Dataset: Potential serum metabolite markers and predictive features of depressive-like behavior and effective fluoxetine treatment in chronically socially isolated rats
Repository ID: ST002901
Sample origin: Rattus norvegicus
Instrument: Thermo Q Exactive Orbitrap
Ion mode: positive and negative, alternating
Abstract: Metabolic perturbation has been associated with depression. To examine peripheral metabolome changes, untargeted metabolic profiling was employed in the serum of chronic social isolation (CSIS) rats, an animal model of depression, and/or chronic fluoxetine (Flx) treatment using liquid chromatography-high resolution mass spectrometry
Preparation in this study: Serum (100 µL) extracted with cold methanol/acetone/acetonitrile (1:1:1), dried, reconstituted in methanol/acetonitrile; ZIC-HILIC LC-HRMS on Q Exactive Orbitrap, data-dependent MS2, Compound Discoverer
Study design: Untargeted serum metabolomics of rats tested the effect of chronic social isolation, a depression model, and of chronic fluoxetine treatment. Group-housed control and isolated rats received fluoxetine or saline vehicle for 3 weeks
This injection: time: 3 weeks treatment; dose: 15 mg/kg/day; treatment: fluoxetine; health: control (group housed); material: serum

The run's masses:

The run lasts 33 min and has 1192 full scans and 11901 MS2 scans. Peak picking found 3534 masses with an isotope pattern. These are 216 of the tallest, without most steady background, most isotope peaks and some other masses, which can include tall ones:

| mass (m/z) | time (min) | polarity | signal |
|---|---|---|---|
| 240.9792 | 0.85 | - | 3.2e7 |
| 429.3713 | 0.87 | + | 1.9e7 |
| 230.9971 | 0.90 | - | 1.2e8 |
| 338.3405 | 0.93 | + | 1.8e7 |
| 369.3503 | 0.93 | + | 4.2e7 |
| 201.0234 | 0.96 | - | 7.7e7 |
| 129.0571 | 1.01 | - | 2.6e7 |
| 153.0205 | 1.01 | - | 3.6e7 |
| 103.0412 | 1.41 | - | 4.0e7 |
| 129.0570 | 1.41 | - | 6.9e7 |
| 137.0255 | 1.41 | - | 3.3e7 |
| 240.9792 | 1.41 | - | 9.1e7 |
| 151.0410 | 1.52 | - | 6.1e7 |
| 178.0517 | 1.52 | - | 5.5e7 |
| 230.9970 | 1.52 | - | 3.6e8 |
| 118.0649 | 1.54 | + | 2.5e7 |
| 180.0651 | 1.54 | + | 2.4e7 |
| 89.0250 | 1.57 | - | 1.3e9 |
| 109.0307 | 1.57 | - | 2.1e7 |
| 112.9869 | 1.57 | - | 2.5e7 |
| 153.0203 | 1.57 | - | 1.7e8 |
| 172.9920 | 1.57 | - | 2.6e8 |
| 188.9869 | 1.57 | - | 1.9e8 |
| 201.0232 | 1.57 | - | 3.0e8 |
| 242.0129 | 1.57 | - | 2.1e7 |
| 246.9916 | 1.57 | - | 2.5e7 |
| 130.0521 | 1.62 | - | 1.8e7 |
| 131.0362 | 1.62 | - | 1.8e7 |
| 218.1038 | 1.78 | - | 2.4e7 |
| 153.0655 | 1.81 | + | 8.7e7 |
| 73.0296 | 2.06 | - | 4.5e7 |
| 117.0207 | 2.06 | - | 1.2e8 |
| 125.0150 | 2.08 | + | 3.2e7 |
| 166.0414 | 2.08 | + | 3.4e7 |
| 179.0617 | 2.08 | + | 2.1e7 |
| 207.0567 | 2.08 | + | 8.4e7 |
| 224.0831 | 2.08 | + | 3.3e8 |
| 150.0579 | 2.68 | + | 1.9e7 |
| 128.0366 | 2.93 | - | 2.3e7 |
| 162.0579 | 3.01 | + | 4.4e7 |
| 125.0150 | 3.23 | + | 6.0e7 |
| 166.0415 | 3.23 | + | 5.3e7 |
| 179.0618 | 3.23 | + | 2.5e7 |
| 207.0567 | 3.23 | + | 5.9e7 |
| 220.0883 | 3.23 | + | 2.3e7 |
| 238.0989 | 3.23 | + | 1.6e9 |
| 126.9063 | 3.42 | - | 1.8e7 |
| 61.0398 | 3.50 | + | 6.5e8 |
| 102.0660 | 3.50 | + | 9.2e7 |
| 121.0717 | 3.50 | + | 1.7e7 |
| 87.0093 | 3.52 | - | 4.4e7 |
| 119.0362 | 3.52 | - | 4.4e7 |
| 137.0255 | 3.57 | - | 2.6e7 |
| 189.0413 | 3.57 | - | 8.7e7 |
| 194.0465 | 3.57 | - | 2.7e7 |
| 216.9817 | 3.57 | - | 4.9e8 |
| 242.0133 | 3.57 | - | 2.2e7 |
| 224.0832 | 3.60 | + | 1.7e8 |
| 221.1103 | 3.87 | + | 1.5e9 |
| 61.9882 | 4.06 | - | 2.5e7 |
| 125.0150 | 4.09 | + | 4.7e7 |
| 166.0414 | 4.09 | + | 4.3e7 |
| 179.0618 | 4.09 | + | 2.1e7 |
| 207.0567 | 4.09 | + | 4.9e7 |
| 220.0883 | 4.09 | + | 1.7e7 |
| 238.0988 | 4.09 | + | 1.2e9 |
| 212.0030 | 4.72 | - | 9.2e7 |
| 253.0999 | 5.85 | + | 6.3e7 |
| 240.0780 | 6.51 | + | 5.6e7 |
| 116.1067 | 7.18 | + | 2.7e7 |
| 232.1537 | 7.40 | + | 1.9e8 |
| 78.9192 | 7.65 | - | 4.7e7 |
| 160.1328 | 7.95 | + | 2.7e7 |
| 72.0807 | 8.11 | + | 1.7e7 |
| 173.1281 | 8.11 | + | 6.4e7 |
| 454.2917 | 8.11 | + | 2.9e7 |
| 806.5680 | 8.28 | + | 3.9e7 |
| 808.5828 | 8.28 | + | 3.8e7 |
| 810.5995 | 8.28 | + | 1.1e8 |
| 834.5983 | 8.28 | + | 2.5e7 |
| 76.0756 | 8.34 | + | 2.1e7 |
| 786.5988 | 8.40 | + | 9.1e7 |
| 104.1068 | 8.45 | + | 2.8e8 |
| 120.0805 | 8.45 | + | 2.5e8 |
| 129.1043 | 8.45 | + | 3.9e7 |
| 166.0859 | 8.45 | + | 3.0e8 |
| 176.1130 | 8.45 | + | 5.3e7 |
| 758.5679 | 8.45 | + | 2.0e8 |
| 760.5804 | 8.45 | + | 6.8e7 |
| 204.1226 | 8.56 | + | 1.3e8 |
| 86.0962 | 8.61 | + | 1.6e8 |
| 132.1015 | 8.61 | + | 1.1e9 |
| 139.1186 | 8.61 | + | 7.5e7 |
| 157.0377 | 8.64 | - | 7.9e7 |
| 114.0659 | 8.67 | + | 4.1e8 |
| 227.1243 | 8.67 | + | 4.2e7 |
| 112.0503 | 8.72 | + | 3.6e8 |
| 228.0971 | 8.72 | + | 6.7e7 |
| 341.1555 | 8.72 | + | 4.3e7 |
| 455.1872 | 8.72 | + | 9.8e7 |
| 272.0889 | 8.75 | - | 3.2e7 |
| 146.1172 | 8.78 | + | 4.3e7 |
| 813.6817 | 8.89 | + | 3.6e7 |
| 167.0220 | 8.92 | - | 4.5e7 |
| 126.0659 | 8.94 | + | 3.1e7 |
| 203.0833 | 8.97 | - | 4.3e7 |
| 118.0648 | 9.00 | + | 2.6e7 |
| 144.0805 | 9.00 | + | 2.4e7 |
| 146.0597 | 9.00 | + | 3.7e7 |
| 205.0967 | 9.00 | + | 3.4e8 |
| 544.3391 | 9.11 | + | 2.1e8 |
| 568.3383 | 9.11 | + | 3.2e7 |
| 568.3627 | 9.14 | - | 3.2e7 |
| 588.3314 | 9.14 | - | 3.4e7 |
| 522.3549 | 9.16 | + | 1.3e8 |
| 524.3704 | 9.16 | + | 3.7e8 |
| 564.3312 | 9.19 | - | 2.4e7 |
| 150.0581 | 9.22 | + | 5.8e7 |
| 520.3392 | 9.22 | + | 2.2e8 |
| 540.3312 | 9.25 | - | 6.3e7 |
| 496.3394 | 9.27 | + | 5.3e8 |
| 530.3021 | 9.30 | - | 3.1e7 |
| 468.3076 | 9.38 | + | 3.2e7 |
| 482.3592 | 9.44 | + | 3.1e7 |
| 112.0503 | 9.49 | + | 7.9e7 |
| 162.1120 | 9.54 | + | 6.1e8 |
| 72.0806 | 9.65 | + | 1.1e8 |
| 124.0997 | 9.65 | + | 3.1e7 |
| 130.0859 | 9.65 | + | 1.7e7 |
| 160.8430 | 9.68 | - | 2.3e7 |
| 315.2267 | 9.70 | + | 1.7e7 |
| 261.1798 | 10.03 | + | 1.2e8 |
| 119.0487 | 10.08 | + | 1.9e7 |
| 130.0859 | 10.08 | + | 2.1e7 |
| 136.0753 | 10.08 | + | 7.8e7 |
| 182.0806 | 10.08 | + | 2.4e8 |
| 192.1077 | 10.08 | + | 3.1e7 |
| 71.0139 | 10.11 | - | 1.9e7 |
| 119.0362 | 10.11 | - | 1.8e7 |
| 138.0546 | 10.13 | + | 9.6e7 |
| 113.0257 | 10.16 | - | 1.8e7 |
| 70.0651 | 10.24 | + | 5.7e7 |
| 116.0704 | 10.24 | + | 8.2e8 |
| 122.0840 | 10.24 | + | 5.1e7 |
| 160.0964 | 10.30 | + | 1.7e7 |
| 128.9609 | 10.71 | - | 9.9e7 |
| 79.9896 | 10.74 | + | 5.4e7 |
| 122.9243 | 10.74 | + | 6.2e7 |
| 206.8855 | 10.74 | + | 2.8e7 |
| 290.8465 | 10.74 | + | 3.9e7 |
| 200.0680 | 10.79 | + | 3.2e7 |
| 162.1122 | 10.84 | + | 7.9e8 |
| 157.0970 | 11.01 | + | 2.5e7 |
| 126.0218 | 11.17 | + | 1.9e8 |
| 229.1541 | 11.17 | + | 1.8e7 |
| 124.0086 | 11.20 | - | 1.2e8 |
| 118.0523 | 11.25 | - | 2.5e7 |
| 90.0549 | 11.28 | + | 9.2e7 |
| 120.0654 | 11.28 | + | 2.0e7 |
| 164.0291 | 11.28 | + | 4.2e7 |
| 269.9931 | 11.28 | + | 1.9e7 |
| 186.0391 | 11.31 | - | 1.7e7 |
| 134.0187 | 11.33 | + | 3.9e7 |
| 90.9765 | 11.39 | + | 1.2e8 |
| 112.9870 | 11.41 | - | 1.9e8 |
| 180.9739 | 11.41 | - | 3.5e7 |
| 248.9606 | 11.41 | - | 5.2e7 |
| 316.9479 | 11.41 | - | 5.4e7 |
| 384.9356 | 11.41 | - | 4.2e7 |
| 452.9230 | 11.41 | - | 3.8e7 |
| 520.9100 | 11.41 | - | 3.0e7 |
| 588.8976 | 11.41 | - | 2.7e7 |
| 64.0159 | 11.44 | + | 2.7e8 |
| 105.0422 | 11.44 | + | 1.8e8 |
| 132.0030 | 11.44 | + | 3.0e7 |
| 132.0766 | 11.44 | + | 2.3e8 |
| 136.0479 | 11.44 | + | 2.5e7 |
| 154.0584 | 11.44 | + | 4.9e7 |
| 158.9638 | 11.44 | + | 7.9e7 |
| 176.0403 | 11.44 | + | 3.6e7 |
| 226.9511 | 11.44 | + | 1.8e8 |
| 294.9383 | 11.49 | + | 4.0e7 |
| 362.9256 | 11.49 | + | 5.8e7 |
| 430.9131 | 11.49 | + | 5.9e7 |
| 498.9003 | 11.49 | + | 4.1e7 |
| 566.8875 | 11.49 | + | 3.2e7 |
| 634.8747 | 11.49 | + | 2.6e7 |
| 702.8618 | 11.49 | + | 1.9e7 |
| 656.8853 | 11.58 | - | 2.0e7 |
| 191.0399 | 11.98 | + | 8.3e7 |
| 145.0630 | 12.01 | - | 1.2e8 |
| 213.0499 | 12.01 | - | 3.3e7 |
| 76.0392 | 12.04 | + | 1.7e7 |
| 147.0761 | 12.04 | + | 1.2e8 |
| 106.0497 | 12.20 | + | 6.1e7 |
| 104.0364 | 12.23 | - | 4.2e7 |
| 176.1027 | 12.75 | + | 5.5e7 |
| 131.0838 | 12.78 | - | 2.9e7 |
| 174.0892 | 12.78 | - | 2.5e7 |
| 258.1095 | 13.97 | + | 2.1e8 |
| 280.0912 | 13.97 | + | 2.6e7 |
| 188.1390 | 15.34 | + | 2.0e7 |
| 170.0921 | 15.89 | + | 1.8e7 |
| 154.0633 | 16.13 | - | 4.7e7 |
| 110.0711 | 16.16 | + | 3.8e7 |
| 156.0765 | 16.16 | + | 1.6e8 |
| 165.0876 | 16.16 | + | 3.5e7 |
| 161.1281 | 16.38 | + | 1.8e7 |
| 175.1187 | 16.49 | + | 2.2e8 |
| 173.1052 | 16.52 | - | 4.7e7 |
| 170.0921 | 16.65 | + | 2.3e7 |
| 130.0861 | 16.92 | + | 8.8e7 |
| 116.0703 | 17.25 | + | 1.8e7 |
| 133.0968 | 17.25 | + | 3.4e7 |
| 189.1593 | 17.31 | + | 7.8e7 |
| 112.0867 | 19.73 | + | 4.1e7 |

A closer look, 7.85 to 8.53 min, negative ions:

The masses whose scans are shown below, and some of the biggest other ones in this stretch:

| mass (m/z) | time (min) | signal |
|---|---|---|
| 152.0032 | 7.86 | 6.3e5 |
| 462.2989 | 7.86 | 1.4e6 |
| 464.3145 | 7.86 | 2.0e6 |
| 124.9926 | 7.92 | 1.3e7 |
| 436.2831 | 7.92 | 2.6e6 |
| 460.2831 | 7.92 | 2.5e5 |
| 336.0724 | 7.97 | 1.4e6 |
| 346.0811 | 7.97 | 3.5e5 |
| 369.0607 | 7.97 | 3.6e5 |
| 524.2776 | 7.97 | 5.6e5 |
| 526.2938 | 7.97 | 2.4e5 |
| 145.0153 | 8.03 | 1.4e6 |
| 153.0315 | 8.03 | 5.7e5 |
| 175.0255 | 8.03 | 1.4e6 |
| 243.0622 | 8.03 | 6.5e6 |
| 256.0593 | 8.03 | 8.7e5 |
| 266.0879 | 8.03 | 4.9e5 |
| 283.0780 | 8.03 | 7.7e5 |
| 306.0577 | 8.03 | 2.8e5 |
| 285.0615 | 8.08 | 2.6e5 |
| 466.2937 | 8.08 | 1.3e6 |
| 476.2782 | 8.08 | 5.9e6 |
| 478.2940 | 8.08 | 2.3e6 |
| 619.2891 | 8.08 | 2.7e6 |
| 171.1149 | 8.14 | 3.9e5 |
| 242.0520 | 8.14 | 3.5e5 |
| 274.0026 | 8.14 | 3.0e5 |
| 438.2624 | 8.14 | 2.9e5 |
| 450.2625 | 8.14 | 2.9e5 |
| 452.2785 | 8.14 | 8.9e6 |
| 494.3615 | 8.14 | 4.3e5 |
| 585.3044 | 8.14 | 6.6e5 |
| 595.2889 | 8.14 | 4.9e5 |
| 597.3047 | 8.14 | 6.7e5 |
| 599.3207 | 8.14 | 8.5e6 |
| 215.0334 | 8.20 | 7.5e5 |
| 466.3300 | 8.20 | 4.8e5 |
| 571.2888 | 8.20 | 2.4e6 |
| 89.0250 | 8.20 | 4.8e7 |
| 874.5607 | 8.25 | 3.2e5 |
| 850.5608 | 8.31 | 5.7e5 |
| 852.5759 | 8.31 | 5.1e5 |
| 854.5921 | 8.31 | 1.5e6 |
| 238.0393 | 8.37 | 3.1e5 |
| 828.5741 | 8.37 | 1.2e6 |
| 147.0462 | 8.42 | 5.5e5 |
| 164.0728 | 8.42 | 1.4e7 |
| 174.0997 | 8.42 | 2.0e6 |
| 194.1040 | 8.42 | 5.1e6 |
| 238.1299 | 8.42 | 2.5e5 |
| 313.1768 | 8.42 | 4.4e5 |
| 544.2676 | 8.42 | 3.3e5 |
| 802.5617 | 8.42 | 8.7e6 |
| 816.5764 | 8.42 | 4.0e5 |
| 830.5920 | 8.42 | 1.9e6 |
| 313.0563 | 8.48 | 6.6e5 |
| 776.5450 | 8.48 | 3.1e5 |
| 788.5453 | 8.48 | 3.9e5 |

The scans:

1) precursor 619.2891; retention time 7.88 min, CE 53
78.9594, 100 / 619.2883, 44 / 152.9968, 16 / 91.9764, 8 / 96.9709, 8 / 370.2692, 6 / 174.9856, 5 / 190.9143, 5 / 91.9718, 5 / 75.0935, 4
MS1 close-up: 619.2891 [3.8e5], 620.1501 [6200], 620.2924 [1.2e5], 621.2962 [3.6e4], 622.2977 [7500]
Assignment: A weak lead: LPI 20:4, C29H49O12P, [M-H]-.
Peaks:
m/z 619.2883 C29H48O12P- precursor
m/z 152.9968 C3H6O5P-
m/z 96.9709 H2O4P-
m/z 78.9594 O3P-

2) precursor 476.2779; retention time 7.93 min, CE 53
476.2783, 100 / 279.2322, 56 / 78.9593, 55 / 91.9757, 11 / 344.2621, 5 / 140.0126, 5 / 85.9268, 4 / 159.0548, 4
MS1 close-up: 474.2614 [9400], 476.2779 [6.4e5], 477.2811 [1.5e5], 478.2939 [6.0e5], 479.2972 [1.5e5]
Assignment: Fragments are those of a lysophosphatidylethanolamine. Mass fits LPE 18:2, C23H44NO7P, as [M-H]-.
Peaks:
m/z 476.2783 C23H43NO7P- precursor
m/z 140.0126 C2H7NO4P-
m/z 78.9593 O3P-

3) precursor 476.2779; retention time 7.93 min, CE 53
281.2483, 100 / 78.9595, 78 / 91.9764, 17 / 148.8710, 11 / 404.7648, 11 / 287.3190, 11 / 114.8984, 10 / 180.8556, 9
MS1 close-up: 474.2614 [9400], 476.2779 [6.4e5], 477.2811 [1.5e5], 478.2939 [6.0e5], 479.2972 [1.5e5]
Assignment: The ion is C23H43NO7P-. This scan alone may not settle the call.

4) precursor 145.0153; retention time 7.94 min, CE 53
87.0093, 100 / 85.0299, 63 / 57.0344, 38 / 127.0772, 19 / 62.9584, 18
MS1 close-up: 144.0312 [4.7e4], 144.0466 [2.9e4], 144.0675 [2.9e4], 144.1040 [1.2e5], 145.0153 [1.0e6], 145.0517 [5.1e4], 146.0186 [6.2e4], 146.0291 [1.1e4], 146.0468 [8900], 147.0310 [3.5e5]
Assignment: No confident formula. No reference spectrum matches.

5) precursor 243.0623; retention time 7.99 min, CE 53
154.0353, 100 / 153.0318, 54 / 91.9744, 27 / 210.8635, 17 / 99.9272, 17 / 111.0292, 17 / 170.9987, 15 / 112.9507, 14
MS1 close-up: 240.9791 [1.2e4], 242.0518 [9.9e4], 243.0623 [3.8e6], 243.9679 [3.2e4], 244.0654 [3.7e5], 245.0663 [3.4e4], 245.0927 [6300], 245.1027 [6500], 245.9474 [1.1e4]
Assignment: [M-H]- of C9H12N2O6, probably Pseudouridine, O=c1[nH]cc(C2OC(CO)C(O)C2O)c(=O)[nH]1. Class: Nucleoside and nucleotide analogues. This scan alone may not settle the call.
Candidates for C9H12N2O6 [M-H]-, with the chance of each:
Pseudouridine, O=c1[nH]cc(C2OC(CO)C(O)C2O)c(=O)[nH]1 88%
other 12%
Peaks:
m/z 154.0353 C3H8NO6- loss of C6H3N
m/z 153.0318 C6H5N2O3- loss of C3H6O3
m/z 111.0292 C2H7O5-

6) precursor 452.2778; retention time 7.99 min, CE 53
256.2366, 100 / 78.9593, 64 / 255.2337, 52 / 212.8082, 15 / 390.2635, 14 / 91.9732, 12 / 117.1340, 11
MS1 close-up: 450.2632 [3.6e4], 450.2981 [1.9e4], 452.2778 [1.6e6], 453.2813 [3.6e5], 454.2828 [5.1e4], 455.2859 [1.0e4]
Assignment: The ion is C21H43NO7P-. This scan alone may not settle the call.

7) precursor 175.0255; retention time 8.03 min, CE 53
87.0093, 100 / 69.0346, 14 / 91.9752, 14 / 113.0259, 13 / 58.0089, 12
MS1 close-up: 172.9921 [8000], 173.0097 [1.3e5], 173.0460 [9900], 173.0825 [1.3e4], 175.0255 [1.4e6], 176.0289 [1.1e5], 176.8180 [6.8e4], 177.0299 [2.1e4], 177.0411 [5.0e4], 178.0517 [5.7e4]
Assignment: Tentative composition C6H7O6-.
Peaks:
m/z 87.0093 C3H3O3- loss of C3H4O3
m/z 69.0346 C4H5O-

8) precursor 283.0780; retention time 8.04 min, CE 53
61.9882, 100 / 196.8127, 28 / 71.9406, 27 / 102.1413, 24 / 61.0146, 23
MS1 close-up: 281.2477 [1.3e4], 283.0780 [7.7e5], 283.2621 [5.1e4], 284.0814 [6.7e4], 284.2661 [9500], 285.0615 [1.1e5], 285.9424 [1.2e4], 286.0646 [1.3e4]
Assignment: Ranked ion formulas (unconfirmed): C8H15N2O9-, score 0.20. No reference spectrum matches.

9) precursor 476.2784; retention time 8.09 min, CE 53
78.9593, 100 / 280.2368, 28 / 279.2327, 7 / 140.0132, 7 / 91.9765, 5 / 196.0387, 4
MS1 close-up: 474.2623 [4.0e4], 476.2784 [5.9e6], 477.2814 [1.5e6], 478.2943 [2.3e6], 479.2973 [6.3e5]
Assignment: Probably LPE 18:2, C23H44NO7P, as [M-H]-. This scan alone may not settle the call.
Peaks:
m/z 196.0387 C5H11NO5P-
m/z 140.0132 C2H7NO4P-
m/z 78.9593 O3P-

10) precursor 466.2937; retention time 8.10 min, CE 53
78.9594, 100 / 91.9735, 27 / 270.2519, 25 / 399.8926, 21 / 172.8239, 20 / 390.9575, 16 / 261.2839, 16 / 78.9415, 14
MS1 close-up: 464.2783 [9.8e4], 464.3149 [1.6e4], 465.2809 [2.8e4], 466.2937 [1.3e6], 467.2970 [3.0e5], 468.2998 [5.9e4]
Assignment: Tentative composition C22H45NO7P-. This scan alone may not settle the call.

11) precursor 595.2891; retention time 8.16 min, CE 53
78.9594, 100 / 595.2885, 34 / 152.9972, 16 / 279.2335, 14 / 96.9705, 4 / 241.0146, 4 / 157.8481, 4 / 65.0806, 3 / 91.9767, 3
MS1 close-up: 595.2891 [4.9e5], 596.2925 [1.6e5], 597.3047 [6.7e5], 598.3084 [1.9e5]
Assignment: Ion C27H48O12P-, likely [M-H]- of C27H49O12P; structure open. Class: Glycerophospholipids.
Peaks:
m/z 595.2885 C27H48O12P- precursor
m/z 279.2335 C18H31O2-
m/z 152.9972 C3H6O5P-
m/z 78.9594 O3P-

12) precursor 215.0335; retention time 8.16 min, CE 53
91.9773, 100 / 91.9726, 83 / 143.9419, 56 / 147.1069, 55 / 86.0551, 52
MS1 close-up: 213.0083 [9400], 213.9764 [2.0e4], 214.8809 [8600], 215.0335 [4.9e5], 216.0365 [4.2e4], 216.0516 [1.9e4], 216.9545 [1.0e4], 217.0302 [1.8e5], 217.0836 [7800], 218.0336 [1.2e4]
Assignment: Reads as inorganic or metal-containing ion.

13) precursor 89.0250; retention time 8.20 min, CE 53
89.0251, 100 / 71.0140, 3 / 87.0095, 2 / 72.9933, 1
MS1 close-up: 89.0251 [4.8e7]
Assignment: Ion C3H5O3-, likely [M-H]- of C3H6O3; structure open.
Candidates for C3H6O3 [M-H]-, with the chance of each:
Lactic acid, CC(O)C(=O)O 12%
1,1-dihydroxypropan-2-one, CC(=O)C(O)O 8%
Dihydroxyacetone, O=C(CO)CO 6%
prop-2-ene-1,1,2-triol, C=C(O)C(O)O 5%
3,3-dihydroxypropanal, O=CCC(O)O 4%
other 65%
Peaks:
m/z 89.0251 C3H5O3- precursor
m/z 72.9933 C2HO3- loss of CH4
m/z 71.0140 C3H3O2- loss of H2O

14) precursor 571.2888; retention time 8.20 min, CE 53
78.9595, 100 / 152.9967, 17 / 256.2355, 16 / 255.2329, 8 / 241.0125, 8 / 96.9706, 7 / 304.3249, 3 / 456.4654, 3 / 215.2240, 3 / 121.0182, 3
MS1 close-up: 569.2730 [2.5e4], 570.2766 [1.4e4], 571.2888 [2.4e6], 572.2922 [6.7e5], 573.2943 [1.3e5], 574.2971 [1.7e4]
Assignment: A weak lead: LPI 16:0, C25H49O12P, [M-H]-.
Peaks:
m/z 255.2329 C16H31O2-
m/z 241.0125 C6H10O8P-
m/z 152.9967 C3H6O5P-
m/z 96.9706 H2O4P-
m/z 78.9595 O3P-

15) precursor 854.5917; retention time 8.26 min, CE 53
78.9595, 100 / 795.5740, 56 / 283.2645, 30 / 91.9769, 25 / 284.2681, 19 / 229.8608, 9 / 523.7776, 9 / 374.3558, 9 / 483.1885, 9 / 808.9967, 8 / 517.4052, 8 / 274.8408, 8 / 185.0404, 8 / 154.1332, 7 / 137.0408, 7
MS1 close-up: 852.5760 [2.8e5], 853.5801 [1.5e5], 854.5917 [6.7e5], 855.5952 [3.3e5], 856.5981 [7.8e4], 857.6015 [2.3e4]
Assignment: Ion C47H85NO10P-, likely [M+HCOO]- of C46H84NO8P; structure open. This scan alone may not settle the call.
Peaks:
m/z 517.4052 C29H58O5P-
m/z 283.2645 C18H35O2-
m/z 78.9595 O3P-

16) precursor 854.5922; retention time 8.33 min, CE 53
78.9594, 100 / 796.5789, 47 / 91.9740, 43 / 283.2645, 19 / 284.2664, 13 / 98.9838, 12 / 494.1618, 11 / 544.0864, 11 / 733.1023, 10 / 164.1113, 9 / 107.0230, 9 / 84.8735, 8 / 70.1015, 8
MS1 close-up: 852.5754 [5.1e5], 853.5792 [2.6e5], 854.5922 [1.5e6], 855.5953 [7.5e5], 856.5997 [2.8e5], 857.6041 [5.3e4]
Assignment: Tentative composition C47H85NO10P-. This scan alone may not settle the call.

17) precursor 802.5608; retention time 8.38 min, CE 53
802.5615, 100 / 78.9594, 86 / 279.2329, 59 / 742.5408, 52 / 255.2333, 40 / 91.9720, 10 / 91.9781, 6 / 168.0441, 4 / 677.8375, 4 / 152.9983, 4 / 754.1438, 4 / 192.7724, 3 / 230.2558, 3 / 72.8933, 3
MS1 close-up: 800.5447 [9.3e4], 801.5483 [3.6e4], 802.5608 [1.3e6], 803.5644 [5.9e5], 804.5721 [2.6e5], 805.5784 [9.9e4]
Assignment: Fragments are those of a phosphatidylcholine. Mass fits PC 16:0_18:2, C42H80NO8P, as [M+HCOO]-.
Peaks:
m/z 802.5615 C43H81NO10P- precursor
m/z 742.5408 C41H77NO8P- loss of C2H4O2
m/z 279.2329 C18H31O2-
m/z 255.2333 C16H31O2-
m/z 168.0441 C4H11NO4P-
m/z 78.9594 O3P-

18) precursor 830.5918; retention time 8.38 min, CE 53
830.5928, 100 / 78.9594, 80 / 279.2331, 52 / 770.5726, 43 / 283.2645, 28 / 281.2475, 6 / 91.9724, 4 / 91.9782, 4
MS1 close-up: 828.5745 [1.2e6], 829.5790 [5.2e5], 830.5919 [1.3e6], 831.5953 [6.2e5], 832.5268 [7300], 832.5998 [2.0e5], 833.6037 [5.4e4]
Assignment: phosphatidylcholine; PC 18:0_18:2; C44H84NO8P; [M+HCOO]-.
Peaks:
m/z 830.5928 C45H85NO10P- precursor
m/z 770.5726 C43H81NO8P- loss of C2H4O2
m/z 283.2645 C18H35O2-
m/z 279.2331 C18H31O2-
m/z 78.9594 O3P-

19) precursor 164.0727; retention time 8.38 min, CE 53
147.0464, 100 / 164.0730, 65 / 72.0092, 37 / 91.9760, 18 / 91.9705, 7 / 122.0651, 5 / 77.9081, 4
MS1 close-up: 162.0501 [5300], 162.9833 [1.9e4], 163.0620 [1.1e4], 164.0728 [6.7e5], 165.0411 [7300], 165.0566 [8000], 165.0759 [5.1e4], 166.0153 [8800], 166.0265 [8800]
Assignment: Losses from the precursor: NH3 to 147.0464. No confident formula. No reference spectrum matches.

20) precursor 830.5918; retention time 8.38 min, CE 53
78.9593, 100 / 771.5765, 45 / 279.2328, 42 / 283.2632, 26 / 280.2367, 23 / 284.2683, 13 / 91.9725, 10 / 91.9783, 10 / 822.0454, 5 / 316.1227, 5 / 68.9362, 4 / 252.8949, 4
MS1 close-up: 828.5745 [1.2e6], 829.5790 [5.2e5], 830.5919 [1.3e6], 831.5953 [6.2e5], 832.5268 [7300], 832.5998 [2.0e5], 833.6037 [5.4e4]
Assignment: Ion C45H85NO10P-, likely [M+HCOO]- of C44H84NO8P; structure open. Class: Glycerophospholipids. This scan alone may not settle the call.
Peaks:
m/z 279.2328 C18H31O2-
m/z 78.9593 O3P-

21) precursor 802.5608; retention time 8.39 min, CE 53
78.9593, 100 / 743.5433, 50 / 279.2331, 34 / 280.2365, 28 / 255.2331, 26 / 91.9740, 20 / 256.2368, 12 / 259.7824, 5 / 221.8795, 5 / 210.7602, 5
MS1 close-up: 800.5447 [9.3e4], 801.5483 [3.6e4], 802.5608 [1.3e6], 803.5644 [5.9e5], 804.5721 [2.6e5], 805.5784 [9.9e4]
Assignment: Ion C43H81NO10P-, likely [M+HCOO]- of C42H80NO8P; structure open. Class: Glycerophospholipids. This scan alone may not settle the call.
Peaks:
m/z 279.2331 C18H31O2-
m/z 255.2331 C16H31O2-
m/z 78.9593 O3P-

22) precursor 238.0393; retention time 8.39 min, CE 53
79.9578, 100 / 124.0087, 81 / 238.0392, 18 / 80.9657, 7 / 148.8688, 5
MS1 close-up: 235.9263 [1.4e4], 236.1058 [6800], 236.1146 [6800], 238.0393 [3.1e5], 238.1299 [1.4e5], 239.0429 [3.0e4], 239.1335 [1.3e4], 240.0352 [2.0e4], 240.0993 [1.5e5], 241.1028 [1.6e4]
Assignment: Reads as inorganic or metal-containing ion.

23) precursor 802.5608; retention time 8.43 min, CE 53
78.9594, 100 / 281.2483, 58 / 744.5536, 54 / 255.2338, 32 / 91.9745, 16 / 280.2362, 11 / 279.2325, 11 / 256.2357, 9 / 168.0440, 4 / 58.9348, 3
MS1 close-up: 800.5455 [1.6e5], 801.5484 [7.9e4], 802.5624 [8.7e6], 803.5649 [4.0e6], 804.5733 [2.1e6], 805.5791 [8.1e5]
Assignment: Ion C43H81NO10P-, likely [M+HCOO]- of C42H80NO8P; structure open. Class: Glycerophospholipids. This scan alone may not settle the call.
Peaks:
m/z 255.2338 C16H31O2-
m/z 168.0440 C4H11NO4P-
m/z 78.9594 O3P-

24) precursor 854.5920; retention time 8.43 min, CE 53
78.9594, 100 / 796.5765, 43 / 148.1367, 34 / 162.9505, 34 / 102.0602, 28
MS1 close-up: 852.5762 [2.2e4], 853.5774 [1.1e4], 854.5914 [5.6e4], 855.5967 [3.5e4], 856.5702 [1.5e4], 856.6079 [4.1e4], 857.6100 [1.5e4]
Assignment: Tentative composition C47H85NO10P-. This scan alone may not settle the call.
Peaks:
m/z 78.9594 O3P-

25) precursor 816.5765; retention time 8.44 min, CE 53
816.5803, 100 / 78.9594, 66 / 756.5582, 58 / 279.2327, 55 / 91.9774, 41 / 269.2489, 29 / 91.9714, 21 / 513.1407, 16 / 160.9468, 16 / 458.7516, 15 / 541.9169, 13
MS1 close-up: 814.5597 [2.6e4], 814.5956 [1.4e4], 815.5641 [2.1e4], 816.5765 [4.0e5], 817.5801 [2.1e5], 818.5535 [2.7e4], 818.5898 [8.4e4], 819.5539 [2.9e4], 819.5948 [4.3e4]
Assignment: phosphatidylcholine; PC 17:0_18:2; C43H82NO8P; [M+HCOO]-.
Peaks:
m/z 816.5803 C44H83NO10P- precursor
m/z 756.5582 C42H79NO8P- loss of C2H4O2
m/z 269.2489 C17H33O2-
m/z 78.9594 O3P-

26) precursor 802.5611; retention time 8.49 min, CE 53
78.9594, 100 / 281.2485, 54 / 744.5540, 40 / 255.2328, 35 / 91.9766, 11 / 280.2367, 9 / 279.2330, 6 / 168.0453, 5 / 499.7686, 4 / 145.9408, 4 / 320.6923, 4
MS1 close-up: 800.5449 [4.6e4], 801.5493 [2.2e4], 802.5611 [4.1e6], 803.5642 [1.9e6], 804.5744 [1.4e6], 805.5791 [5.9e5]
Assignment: Ion C43H81NO10P-, likely [M+HCOO]- of C42H80NO8P; structure open. Class: Glycerophospholipids. This scan alone may not settle the call.
Peaks:
m/z 281.2485 C18H33O2-
m/z 279.2330 C18H31O2-
m/z 255.2328 C16H31O2-
m/z 168.0453 C11H6NO-
m/z 78.9594 O3P-

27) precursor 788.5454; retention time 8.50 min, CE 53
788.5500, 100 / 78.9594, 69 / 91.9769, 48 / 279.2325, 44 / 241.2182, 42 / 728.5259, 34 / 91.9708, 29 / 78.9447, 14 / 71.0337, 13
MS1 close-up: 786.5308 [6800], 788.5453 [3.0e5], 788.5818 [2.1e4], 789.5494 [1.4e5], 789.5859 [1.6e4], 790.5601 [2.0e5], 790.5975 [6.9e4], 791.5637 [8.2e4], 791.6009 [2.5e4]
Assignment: Lipid: PC 15:0_18:2 (C41H78NO8P, [M+HCOO]-).
Peaks:
m/z 788.5500 C42H79NO10P- precursor
m/z 728.5259 C40H75NO8P- loss of C2H4O2
m/z 241.2182 C15H29O2-
m/z 78.9594 O3P-

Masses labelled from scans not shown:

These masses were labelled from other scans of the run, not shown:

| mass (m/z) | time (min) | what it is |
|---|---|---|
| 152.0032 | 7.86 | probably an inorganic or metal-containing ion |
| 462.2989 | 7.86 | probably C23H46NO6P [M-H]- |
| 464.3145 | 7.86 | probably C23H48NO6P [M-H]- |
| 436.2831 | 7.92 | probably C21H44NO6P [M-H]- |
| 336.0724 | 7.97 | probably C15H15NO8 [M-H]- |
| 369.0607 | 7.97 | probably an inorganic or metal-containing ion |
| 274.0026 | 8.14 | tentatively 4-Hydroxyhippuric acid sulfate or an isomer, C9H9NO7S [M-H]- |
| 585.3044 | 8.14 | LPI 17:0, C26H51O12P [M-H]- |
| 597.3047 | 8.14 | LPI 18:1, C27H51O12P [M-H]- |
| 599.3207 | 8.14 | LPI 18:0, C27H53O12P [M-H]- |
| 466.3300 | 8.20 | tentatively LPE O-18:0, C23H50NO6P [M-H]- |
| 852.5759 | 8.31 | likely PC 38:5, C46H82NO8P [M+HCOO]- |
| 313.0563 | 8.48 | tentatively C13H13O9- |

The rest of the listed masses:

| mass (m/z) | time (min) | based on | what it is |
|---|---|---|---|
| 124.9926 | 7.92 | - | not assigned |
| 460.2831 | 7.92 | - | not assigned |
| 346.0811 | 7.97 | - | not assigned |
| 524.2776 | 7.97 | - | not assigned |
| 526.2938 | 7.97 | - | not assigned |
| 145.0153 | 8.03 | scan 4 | not assigned |
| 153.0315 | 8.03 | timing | probably an in-source fragment of the molecule that gives 243.0622 (likely Pseudouridine) |
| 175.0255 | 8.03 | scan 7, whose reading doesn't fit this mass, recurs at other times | not assigned (perhaps background, or a peak's tail) |
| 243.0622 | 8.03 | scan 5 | likely Pseudouridine, C9H12N2O6 [M-H]- |
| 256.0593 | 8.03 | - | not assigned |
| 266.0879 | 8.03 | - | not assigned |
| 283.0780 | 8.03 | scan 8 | not assigned |
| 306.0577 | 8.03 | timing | probably [M+NO3]- of the molecule that gives 243.0622 (likely Pseudouridine) |
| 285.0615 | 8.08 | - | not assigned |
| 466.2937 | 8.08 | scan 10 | tentatively C22H45NO7P- |
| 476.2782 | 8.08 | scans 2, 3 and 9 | LPE 18:2, C23H44NO7P [M-H]- |
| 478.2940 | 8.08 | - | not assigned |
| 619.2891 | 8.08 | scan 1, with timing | tentatively LPI 20:4, C29H49O12P [M-H]-, though it may just be [M+Na-2H]- of the molecule that gives 597.3047 (LPI 18:1) |
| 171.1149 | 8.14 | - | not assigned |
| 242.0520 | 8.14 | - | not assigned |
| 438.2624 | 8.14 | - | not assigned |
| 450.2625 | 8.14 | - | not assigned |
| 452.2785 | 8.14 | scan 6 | probably C21H43NO7P- |
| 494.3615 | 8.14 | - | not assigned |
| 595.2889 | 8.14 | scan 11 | probably C27H49O12P [M-H]- |
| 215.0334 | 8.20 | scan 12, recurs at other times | probably an inorganic or metal-containing ion (perhaps background, or a peak's tail) |
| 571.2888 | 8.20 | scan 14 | tentatively LPI 16:0, C25H49O12P [M-H]- |
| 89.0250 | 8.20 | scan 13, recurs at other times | probably C3H6O3 [M-H]- (perhaps background, or a peak's tail) |
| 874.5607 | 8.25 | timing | probably [M-H+HCOONa]- of the molecule that gives 852.5759 (likely PC 38:5) |
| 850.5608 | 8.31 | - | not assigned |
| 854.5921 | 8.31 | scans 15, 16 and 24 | probably C46H84NO8P [M+HCOO]- |
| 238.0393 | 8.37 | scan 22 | probably an inorganic or metal-containing ion |
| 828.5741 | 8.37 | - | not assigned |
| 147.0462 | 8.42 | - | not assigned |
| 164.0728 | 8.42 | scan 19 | not assigned |
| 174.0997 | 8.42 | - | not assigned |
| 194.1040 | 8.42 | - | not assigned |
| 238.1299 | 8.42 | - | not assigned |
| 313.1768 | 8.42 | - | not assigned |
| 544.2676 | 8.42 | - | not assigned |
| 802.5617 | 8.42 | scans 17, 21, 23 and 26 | PC 16:0_18:2, C42H80NO8P [M+HCOO]- |
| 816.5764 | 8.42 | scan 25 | PC 17:0_18:2, C43H82NO8P [M+HCOO]- |
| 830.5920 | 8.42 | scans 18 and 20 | PC 18:0_18:2, C44H84NO8P [M+HCOO]- |
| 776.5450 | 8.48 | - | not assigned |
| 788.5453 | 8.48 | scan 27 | PC 15:0_18:2, C41H78NO8P [M+HCOO]- |

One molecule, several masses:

- At 8.03 min, 3 masses probably come from one molecule, likely Pseudouridine (C9H12N2O6): 243.0622 [M-H]-, 306.0577 [M+NO3]- and 153.0315 fragment.
- At 8.31 min, 2 masses probably come from one molecule, likely PC 38:5 (C46H82NO8P): 852.5759 [M+HCOO]- and 874.5607 [M-H+HCOONa]-.